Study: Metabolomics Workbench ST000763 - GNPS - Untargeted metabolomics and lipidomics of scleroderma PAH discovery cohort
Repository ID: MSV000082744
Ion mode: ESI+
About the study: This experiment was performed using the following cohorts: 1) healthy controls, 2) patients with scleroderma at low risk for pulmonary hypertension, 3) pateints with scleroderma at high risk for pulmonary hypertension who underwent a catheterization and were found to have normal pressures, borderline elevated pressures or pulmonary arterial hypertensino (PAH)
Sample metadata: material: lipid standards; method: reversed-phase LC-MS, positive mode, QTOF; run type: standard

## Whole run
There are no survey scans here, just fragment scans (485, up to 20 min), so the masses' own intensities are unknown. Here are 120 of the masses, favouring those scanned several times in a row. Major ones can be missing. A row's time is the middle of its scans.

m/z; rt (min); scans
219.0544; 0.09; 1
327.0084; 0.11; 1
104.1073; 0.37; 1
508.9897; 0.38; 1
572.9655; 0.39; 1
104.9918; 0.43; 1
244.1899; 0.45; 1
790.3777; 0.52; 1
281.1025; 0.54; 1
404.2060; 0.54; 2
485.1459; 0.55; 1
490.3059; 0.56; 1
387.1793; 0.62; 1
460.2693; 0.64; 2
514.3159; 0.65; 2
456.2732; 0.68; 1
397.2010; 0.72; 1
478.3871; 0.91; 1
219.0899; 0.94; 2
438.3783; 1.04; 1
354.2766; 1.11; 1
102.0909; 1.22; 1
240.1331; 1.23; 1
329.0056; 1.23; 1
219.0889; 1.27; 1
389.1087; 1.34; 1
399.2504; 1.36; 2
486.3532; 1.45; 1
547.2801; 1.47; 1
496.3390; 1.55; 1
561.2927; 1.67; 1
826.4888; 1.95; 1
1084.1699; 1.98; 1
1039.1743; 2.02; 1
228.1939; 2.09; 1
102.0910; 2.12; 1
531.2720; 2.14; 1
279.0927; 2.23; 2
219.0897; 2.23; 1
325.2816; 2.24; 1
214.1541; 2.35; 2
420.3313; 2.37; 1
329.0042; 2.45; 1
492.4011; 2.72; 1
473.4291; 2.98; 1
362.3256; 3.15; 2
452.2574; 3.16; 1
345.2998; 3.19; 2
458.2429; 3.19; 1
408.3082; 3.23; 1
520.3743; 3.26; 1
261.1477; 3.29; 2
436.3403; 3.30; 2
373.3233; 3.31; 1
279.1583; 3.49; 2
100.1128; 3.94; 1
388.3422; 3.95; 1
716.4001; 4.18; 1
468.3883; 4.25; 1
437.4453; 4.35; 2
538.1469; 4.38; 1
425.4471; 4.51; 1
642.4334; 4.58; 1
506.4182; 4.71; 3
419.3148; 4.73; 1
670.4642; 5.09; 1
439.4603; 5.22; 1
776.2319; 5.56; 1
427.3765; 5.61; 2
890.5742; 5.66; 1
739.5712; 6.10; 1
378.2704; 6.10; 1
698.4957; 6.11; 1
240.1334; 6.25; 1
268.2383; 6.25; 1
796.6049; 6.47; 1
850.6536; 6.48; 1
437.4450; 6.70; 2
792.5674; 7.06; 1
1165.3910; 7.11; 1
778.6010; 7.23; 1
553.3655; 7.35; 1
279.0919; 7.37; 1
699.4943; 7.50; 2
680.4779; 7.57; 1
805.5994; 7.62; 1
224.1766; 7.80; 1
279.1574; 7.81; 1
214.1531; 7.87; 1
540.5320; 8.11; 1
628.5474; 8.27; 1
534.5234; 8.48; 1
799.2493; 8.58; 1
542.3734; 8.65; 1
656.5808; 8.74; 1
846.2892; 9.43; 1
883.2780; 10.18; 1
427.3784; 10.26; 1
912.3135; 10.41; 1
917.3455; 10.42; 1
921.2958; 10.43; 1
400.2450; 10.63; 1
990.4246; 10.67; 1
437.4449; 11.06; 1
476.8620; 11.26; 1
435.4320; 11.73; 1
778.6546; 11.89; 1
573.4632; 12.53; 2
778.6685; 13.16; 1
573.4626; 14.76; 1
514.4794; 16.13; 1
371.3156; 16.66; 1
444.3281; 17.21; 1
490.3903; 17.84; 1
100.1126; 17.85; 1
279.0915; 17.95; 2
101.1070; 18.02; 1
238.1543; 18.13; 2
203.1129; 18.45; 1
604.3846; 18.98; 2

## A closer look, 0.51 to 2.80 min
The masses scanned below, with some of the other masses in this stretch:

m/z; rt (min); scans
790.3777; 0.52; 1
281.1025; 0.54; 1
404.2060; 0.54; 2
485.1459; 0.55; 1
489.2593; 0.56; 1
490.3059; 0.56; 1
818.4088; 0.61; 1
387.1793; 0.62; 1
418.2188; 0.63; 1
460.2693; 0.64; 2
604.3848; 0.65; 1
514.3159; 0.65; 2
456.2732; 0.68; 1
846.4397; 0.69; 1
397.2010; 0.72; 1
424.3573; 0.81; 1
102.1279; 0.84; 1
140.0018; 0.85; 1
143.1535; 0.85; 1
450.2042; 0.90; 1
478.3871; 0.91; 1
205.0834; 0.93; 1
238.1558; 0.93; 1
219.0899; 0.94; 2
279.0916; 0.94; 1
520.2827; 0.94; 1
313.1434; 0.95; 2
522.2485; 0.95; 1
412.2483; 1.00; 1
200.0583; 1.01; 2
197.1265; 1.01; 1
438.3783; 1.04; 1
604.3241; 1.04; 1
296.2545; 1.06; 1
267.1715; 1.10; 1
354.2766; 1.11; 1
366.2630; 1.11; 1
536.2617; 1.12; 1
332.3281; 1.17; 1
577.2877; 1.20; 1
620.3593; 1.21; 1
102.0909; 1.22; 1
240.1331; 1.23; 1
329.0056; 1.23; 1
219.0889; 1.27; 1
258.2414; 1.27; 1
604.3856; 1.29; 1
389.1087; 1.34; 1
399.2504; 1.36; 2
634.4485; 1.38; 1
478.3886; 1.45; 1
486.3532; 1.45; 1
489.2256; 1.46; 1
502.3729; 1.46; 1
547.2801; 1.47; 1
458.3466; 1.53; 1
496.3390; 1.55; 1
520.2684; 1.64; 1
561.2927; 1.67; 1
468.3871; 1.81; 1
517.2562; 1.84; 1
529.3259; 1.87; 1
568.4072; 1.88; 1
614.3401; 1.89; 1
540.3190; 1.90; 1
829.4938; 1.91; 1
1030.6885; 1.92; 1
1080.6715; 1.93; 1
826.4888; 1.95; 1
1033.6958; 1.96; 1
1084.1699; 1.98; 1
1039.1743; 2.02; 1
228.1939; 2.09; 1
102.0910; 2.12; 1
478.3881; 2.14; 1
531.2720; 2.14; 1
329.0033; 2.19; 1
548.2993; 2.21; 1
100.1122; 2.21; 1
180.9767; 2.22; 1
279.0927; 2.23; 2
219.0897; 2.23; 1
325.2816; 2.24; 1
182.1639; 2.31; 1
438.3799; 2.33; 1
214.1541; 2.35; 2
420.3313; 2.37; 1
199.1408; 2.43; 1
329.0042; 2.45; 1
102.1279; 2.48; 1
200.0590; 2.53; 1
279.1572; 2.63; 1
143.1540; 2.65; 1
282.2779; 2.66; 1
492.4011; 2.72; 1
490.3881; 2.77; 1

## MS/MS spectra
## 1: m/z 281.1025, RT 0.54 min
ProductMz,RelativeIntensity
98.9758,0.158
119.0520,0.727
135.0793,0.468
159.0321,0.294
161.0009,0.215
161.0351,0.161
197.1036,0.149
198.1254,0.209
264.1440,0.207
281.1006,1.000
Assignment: Unassigned.

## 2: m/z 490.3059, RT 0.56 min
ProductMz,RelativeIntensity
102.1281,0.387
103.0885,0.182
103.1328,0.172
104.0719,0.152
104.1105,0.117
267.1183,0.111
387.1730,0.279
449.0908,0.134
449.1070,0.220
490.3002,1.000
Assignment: Small ions: 102.1281 C6H16N+.

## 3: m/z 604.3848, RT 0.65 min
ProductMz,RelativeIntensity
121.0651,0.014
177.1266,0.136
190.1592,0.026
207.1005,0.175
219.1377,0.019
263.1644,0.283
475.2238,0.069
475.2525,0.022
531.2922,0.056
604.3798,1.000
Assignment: Small ions: 121.0651 C8H9O+. Ranked ion formulas (unconfirmed): C34H54NO8+ 0.48.

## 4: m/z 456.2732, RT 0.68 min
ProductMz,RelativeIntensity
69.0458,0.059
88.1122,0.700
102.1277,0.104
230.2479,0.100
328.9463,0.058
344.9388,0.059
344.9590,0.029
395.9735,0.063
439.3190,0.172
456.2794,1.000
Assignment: Small ions: 102.1277 C6H16N+, 88.1122 C5H14N+.

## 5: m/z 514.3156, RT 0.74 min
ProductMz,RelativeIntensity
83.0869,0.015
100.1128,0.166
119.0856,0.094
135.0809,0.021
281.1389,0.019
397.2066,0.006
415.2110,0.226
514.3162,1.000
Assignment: Ranked ion formulas (unconfirmed): C30H44NO6+ 0.64. Assuming C30H44NO6+: assigned ions: 415.2110 C24H31O6+, 281.1389 C15H21O5+, 135.0809 C9H11O+, 119.0856 C9H11+, 100.1128 C6H14N+.

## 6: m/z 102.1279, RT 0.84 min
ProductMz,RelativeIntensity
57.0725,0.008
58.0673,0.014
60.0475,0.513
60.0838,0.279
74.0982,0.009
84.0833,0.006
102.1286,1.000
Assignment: Ion formula probably C6H16N+.

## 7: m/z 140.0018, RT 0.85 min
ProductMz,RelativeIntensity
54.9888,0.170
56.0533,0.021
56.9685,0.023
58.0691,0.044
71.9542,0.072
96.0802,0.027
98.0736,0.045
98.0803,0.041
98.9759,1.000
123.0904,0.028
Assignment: Likely inorganic or metal-containing ion. Confidence 0.80.

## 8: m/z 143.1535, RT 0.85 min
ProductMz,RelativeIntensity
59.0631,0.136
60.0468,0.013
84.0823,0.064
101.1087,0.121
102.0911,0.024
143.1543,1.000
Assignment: Ion formula probably C8H19N2+. The call may need more than this one scan.

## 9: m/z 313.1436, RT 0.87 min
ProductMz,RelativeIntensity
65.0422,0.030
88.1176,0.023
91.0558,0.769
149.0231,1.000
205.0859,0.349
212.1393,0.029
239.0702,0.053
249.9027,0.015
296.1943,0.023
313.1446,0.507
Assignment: Likely Benzyl butyl phthalate, CCCCOC(=O)c1ccccc1C(=O)OCc1ccccc1 or a close isomer (C19H20O4, [M+H]+). This scan alone may not settle the call. Confidence 0.85.
Peak formulas, by exact mass:
313.1446 = C19H21O4+ precursor
239.0702 = C15H11O3+
205.0859 = C12H13O3+
149.0231 = C8H5O3+

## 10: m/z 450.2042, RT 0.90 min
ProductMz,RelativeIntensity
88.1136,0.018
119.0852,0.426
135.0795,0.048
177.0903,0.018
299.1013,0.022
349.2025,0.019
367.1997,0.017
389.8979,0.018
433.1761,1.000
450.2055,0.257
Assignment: Neutral losses: NH3 to 433.1761. Small ions: 119.0852 C9H11+. Ranked ion formulas (unconfirmed): C25H28N3O5+ 0.16.

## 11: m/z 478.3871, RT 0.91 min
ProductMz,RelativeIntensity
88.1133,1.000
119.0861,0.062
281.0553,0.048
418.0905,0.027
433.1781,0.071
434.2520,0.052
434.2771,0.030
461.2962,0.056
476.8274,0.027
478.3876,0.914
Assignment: Ion formula probably C29H52NO4+. This scan alone may not settle the call.

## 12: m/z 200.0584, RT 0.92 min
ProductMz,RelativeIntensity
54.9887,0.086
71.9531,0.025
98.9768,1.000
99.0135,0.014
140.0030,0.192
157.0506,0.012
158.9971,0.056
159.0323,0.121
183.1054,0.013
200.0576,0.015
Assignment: Probably not a sample metabolite as such: calcium adduct ion, CaC7H14NO3+. Confidence 0.58.

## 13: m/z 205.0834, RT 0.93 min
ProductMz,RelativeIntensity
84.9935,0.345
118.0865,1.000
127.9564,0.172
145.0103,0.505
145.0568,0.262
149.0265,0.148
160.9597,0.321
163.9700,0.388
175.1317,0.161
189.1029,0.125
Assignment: Small ions: 118.0865 C5H12NO2+.

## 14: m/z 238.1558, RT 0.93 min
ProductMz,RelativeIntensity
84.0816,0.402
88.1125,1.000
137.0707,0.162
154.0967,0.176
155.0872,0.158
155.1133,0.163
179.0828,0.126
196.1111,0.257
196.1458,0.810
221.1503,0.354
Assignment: Neutral losses: C2H2O to 196.1458, C3H9N to 179.0828. Small ions: 154.0967 C7H12N3O+, 88.1125 C5H14N+, 84.0816 C5H10N+.

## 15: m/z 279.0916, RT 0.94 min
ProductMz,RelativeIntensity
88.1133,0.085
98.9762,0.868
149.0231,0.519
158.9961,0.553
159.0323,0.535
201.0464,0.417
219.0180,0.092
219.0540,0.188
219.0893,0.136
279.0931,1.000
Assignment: Likely metal adduct ion. Confidence 0.56.

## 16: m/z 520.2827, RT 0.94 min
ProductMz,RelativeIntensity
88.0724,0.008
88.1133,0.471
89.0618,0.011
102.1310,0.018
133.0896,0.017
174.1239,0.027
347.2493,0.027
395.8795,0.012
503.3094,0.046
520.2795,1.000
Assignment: Ion formula probably C28H35FN7O2+. This scan alone may not settle the call.

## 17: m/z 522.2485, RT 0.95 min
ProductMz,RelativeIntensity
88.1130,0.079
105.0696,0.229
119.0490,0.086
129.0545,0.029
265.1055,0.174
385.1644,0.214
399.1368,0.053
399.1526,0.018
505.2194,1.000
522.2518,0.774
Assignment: Small ions: 105.0696 C8H9+, 88.1130 C5H14N+.

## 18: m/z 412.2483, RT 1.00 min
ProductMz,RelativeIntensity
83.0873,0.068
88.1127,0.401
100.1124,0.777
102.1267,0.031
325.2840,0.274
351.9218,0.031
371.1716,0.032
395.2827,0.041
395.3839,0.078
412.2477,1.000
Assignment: Small ions: 100.1124 C6H14N+, 88.1127 C5H14N+.

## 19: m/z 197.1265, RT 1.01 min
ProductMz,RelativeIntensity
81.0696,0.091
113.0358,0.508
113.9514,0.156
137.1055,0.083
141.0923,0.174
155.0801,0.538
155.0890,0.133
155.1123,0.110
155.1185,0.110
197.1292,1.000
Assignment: Neutral losses: C3H6 to 155.0801, C2H4O2 to 137.1055. Small ions: 155.1185 C8H15N2O+, 81.0696 C6H9+.

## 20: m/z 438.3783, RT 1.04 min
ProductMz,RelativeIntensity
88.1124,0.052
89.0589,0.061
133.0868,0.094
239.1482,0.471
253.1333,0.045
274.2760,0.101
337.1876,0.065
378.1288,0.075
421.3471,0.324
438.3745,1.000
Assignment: Small ions: 133.0868 C6H13O3+, 89.0589 C4H9O2+, 88.1124 C5H14N+.

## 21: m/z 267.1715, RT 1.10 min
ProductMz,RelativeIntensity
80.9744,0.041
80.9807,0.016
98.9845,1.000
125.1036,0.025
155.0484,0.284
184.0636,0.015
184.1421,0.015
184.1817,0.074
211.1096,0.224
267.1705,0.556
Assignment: Tributyl phosphate, CCCCOP(=O)(OCCCC)OCCCC; C12H27O4P, [M+H]+. No standard was run. Confidence 0.92. Likely class: Organic phosphoric acids and derivatives.
Peak formulas, by exact mass:
267.1705 = C12H28O4P+ precursor
211.1096 = C8H20O4P+ (*OP(=O)(OCCCC)OCCCC)
98.9845 = H4O4P+
80.9744 = H2O3P+
Candidates for C12H27O4P [M+H]+, with the chance of each:
Tributyl phosphate, CCCCOP(=O)(OCCCC)OCCCC 92%
none of these 8%

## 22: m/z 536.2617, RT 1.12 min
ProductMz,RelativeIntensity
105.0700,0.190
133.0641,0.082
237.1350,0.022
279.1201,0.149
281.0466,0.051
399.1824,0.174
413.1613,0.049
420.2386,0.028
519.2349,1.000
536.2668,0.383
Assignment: Neutral losses: NH3 to 519.2349. Small ions: 105.0700 C8H9+. Ranked ion formulas (unconfirmed): C29H39NNaO7+ 0.34; C26H38N3O9+ 0.21.

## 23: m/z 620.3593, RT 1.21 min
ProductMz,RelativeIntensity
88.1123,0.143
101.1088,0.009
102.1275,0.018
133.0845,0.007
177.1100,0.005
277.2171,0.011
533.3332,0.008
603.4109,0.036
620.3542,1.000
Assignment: Small ions: 102.1275 C6H16N+, 88.1123 C5H14N+.

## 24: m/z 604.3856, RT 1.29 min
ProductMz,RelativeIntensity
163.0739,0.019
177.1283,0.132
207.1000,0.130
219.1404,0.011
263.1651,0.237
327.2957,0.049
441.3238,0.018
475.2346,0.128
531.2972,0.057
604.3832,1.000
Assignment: Cc1cc(CCC(=O)OCCOCCOCCOC(=O)CCc2cc(C)c(O)c(C(C)(C)C)c2)cc(C(C)(C)C)c1O or a close isomer (C34H50O8, [M+NH4]+). Confidence 0.95. Likely class: Benzene and substituted derivatives.
Peak formulas, by exact mass:
604.3832 = C34H54NO8+ precursor
531.2972 = C30H43O8+
475.2346 = C26H35O8+
263.1651 = C16H23O3+
177.1283 = C12H17O+
Candidates for C34H50O8 [M+NH4]+, with the chance of each:
Cc1cc(CCC(=O)OCCOCCOCCOC(=O)CCc2cc(C)c(O)c(C(C)(C)C)c2)cc(C(C)(C)C)c1O 40%
Cc1cc(O)c(C(C)(C)C)cc1CCC(=O)OCCOCCOCCOC(=O)CCc1cc(C(C)(C)C)c(O)cc1C 5%
none of these 55%

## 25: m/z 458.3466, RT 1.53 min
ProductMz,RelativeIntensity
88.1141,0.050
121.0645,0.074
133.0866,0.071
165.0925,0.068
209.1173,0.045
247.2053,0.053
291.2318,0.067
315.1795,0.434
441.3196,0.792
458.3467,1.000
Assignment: Ion formula C25H48NO6+; adduct and structure open. Confidence 0.99. Likely class: Benzene and substituted derivatives.
Peak formulas, by exact mass:
458.3467 = C25H48NO6+ precursor
441.3196 = C25H45O6+
315.1795 = C16H27O6+
247.2053 = C17H27O+
209.1173 = C12H17O3+
121.0645 = C8H9O+

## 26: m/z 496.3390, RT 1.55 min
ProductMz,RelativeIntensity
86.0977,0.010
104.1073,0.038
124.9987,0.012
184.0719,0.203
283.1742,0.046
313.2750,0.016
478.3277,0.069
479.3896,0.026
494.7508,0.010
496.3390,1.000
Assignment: lysophosphatidylcholine; LPC 16:0; C24H50NO7P; [M+H]+.
Peak formulas, by exact mass:
496.3390 = C24H51NO7P+ precursor
478.3277 = C24H49NO6P+
313.2750 = C19H37O3+
104.1073 = C5H14NO+

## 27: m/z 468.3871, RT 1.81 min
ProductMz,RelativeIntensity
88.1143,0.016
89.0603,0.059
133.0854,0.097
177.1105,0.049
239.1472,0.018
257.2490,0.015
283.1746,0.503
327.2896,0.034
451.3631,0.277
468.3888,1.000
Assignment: C24H54NO7+; most likely C24H50O7 as [M+NH4]+. No structure assigned. Confidence 0.98. Likely class: Organooxygen compounds.
Peak formulas, by exact mass:
468.3888 = C24H54NO7+ precursor
451.3631 = C24H51O7+
283.1746 = C12H27O7+
Candidates for C24H50O7 [M+NH4]+, with the chance of each:
Hexaethylene glycol monododecyl ether, CCCCCCCCCCCCOCCOCCOCCOCCOCCOCCO 45%
CCCCCCCCCCC(C)OCCOCCOCCOCCOCCOCCO (in silico) 4%
CCCCCCCC(CCCC)OCCOCCOCCOCCOCCOCCO 3%
none of these 48%

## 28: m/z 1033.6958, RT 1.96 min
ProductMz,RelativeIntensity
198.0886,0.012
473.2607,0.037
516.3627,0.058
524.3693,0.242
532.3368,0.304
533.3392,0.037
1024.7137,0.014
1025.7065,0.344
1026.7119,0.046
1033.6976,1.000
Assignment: Ion formula probably C52H104N2NaO12P2+. This ion alone may not settle the call.

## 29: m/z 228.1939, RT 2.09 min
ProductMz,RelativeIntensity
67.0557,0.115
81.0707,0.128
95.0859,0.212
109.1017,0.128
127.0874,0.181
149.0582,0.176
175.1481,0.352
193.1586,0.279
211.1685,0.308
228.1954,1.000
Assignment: Ion formula C13H26NO2+; adduct and structure open. Confidence 1.00.
Peak formulas, by exact mass:
228.1954 = C13H26NO2+ precursor
211.1685 = C13H23O2+
193.1586 = C13H21O+
175.1481 = C13H19+
109.1017 = C8H13+
95.0859 = C7H11+
81.0707 = C6H9+

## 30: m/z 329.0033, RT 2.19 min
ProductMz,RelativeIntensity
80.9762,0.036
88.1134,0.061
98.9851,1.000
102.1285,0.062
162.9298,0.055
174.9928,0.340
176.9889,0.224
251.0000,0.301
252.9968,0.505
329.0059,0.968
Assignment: Small ions: 102.1285 C6H16N+. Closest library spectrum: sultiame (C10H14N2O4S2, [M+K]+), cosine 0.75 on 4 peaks; too weak to name it.

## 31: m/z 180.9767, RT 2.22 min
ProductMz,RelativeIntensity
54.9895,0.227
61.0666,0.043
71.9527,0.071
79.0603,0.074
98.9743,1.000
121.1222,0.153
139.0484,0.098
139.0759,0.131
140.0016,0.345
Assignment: Likely inorganic or metal-containing ion. Confidence 0.80.

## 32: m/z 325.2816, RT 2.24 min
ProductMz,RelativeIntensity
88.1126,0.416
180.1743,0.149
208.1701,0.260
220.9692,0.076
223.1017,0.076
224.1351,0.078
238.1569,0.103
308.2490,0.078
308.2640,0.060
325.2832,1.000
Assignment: Small ions: 88.1126 C5H14N+.

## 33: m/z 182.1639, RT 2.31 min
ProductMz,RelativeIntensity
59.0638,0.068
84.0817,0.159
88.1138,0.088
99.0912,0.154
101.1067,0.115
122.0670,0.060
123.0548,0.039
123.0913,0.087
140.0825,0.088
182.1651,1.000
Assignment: C10H20N3+; most likely C10H19N3 as [M+H]+. No structure assigned.

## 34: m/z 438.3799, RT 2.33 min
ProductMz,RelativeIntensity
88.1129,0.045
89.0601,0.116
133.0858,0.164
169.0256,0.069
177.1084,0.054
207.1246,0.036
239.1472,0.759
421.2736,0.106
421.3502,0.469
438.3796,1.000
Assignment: Ion formula C23H52NO6+; adduct and structure open. This scan alone may not settle the call.

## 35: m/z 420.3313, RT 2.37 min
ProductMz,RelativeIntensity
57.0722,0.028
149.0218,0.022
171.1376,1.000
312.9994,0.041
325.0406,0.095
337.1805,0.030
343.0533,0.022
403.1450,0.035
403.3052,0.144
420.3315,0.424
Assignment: Neutral losses: NH3 to 403.3052. Ranked ion formulas (unconfirmed): C22H46NO6+ 0.42.

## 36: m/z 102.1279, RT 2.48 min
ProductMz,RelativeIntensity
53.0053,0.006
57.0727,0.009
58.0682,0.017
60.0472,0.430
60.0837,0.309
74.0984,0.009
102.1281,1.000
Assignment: Ion formula probably C6H16N+.

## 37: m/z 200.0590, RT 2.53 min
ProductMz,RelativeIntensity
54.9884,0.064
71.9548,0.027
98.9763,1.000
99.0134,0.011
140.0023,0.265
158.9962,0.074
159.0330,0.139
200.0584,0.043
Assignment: Probably not a sample metabolite as such: calcium adduct ion, CaC7H14NO3+. Confidence 0.58.

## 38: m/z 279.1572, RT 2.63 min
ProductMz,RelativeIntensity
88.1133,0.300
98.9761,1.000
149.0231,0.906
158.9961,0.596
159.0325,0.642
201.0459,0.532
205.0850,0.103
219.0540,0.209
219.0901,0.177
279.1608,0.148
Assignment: Probably not a sample metabolite as such: calcium adduct ion, CaC10H27N2O4+. Confidence 0.73.

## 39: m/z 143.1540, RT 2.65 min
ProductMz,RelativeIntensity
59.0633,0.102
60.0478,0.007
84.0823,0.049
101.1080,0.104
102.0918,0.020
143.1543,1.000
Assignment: C8H19N2+; most likely C8H18N2 as [M+H]+. No structure assigned.

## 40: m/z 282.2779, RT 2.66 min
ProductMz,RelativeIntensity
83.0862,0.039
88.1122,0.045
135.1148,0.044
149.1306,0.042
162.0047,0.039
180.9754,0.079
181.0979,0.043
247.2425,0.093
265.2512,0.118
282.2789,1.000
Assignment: A weak lead: FA 18:1 amide, C18H35NO, [M+H]+.

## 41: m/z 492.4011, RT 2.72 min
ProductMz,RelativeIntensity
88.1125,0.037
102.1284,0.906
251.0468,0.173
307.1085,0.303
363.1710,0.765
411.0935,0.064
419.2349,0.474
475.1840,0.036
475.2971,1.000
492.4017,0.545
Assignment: Ion formula C28H55NNaO4+; adduct and structure open. This ion alone may not settle the call. Much of the strong signal is not assigned to this ion.

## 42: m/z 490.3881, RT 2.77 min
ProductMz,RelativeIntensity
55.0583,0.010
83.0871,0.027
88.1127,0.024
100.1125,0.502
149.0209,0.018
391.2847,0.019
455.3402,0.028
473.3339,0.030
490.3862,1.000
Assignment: C30H52NO4+; most likely C30H51NO4 as [M+H]+. No structure assigned. Confidence 0.87.
Peak formulas, by exact mass:
490.3862 = C30H52NO4+ precursor
100.1125 = C6H14N+
88.1127 = C5H14N+

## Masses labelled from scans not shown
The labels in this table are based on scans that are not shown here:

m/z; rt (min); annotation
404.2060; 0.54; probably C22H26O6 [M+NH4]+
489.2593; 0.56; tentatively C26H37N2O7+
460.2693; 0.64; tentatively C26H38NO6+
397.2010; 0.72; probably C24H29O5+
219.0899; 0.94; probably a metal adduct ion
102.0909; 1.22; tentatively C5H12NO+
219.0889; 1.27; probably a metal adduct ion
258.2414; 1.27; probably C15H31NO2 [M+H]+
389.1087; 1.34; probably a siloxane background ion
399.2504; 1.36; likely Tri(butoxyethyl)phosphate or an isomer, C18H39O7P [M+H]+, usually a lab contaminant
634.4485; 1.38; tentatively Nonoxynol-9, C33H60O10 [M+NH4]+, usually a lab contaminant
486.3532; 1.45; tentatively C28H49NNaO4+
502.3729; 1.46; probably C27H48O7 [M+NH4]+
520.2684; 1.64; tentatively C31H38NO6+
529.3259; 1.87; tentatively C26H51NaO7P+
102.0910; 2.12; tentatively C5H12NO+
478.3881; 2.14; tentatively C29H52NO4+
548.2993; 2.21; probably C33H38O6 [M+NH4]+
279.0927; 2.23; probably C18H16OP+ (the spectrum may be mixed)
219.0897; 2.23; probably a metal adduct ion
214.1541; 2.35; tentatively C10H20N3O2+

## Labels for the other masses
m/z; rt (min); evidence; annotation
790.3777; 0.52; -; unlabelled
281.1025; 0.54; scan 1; unlabelled
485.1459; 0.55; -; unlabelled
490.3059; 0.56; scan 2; unlabelled
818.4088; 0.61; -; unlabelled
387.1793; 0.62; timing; probably [M+H]+ of the molecule that gives 404.2060 (C22H26O6)
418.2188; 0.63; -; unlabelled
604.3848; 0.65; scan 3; unlabelled
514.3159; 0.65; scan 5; unlabelled
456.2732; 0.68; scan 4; unlabelled
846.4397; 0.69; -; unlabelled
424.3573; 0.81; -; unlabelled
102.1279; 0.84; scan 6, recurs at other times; tentatively C6H16N+ (perhaps background, or a peak's tail)
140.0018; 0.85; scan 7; probably an inorganic or metal-containing ion
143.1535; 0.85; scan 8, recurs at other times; tentatively C8H19N2+ (perhaps background, or a peak's tail)
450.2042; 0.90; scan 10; unlabelled
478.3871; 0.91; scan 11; tentatively C29H52NO4+
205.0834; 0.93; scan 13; unlabelled
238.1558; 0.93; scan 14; unlabelled
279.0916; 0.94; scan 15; probably a metal adduct ion
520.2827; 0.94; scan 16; tentatively C28H35FN7O2+
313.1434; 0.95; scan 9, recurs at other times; likely Benzyl butyl phthalate or an isomer, C19H20O4 [M+H]+, usually a lab contaminant (perhaps background, or a peak's tail)
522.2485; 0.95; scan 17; unlabelled
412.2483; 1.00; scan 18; unlabelled
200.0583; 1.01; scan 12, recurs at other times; probably a calcium adduct ion (perhaps background, or a peak's tail)
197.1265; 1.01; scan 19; unlabelled
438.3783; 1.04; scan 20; unlabelled
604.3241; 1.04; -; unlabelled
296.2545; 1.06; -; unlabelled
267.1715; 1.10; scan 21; Tributyl phosphate, C12H27O4P [M+H]+, usually a lab contaminant
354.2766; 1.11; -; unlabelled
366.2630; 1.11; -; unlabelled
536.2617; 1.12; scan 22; unlabelled
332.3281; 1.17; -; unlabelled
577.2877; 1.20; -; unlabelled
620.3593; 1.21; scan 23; unlabelled
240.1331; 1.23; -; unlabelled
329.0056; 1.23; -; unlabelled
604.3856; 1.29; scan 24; Cc1cc(CCC(=O)OCCOCCOCCOC(=O)CCc2cc(C)c(O)c(C(C)(C)C)c2)cc(C(C)(C)C)c1O or an isomer, C34H50O8 [M+NH4]+, usually a lab contaminant
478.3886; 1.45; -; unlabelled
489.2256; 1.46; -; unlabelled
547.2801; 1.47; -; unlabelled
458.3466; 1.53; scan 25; C25H48NO6+
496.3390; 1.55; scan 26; LPC 16:0, C24H50NO7P [M+H]+
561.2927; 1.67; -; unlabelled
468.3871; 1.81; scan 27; probably C24H50O7 [M+NH4]+
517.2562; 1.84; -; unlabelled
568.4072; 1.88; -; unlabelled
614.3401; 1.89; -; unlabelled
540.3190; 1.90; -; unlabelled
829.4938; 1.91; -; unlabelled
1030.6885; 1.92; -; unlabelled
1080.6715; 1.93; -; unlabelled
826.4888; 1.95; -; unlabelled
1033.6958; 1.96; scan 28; tentatively C52H104N2NaO12P2+
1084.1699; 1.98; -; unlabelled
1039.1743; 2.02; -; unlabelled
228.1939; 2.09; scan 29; C13H26NO2+
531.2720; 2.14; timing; probably [M+H]+ of the molecule that gives 548.2993 (C33H38O6)
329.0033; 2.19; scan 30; unlabelled
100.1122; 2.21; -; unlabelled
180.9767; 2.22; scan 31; probably an inorganic or metal-containing ion
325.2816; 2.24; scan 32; unlabelled
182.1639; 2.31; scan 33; probably C10H19N3 [M+H]+
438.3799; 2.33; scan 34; probably C23H52NO6+
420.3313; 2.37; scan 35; unlabelled
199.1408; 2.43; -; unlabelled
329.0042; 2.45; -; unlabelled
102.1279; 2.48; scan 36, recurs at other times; tentatively C6H16N+ (perhaps background, or a peak's tail)
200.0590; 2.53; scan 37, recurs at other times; probably a calcium adduct ion (perhaps background, or a peak's tail)
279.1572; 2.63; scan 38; probably a calcium adduct ion
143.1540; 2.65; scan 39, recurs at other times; probably C8H18N2 [M+H]+ (perhaps background, or a peak's tail)
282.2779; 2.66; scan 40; tentatively FA 18:1 amide, C18H35NO [M+H]+, usually a lab contaminant
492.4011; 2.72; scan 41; probably C28H55NNaO4+ (the spectrum may be mixed)
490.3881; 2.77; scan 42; probably C30H51NO4 [M+H]+

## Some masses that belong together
- At 0.54 min, 2 masses probably come from one molecule, C22H26O6: 404.2060 [M+NH4]+ and 387.1793 [M+H]+.
- At 2.21 min, 2 masses probably come from one molecule, C33H38O6: 548.2993 [M+NH4]+ and 531.2720 [M+H]+.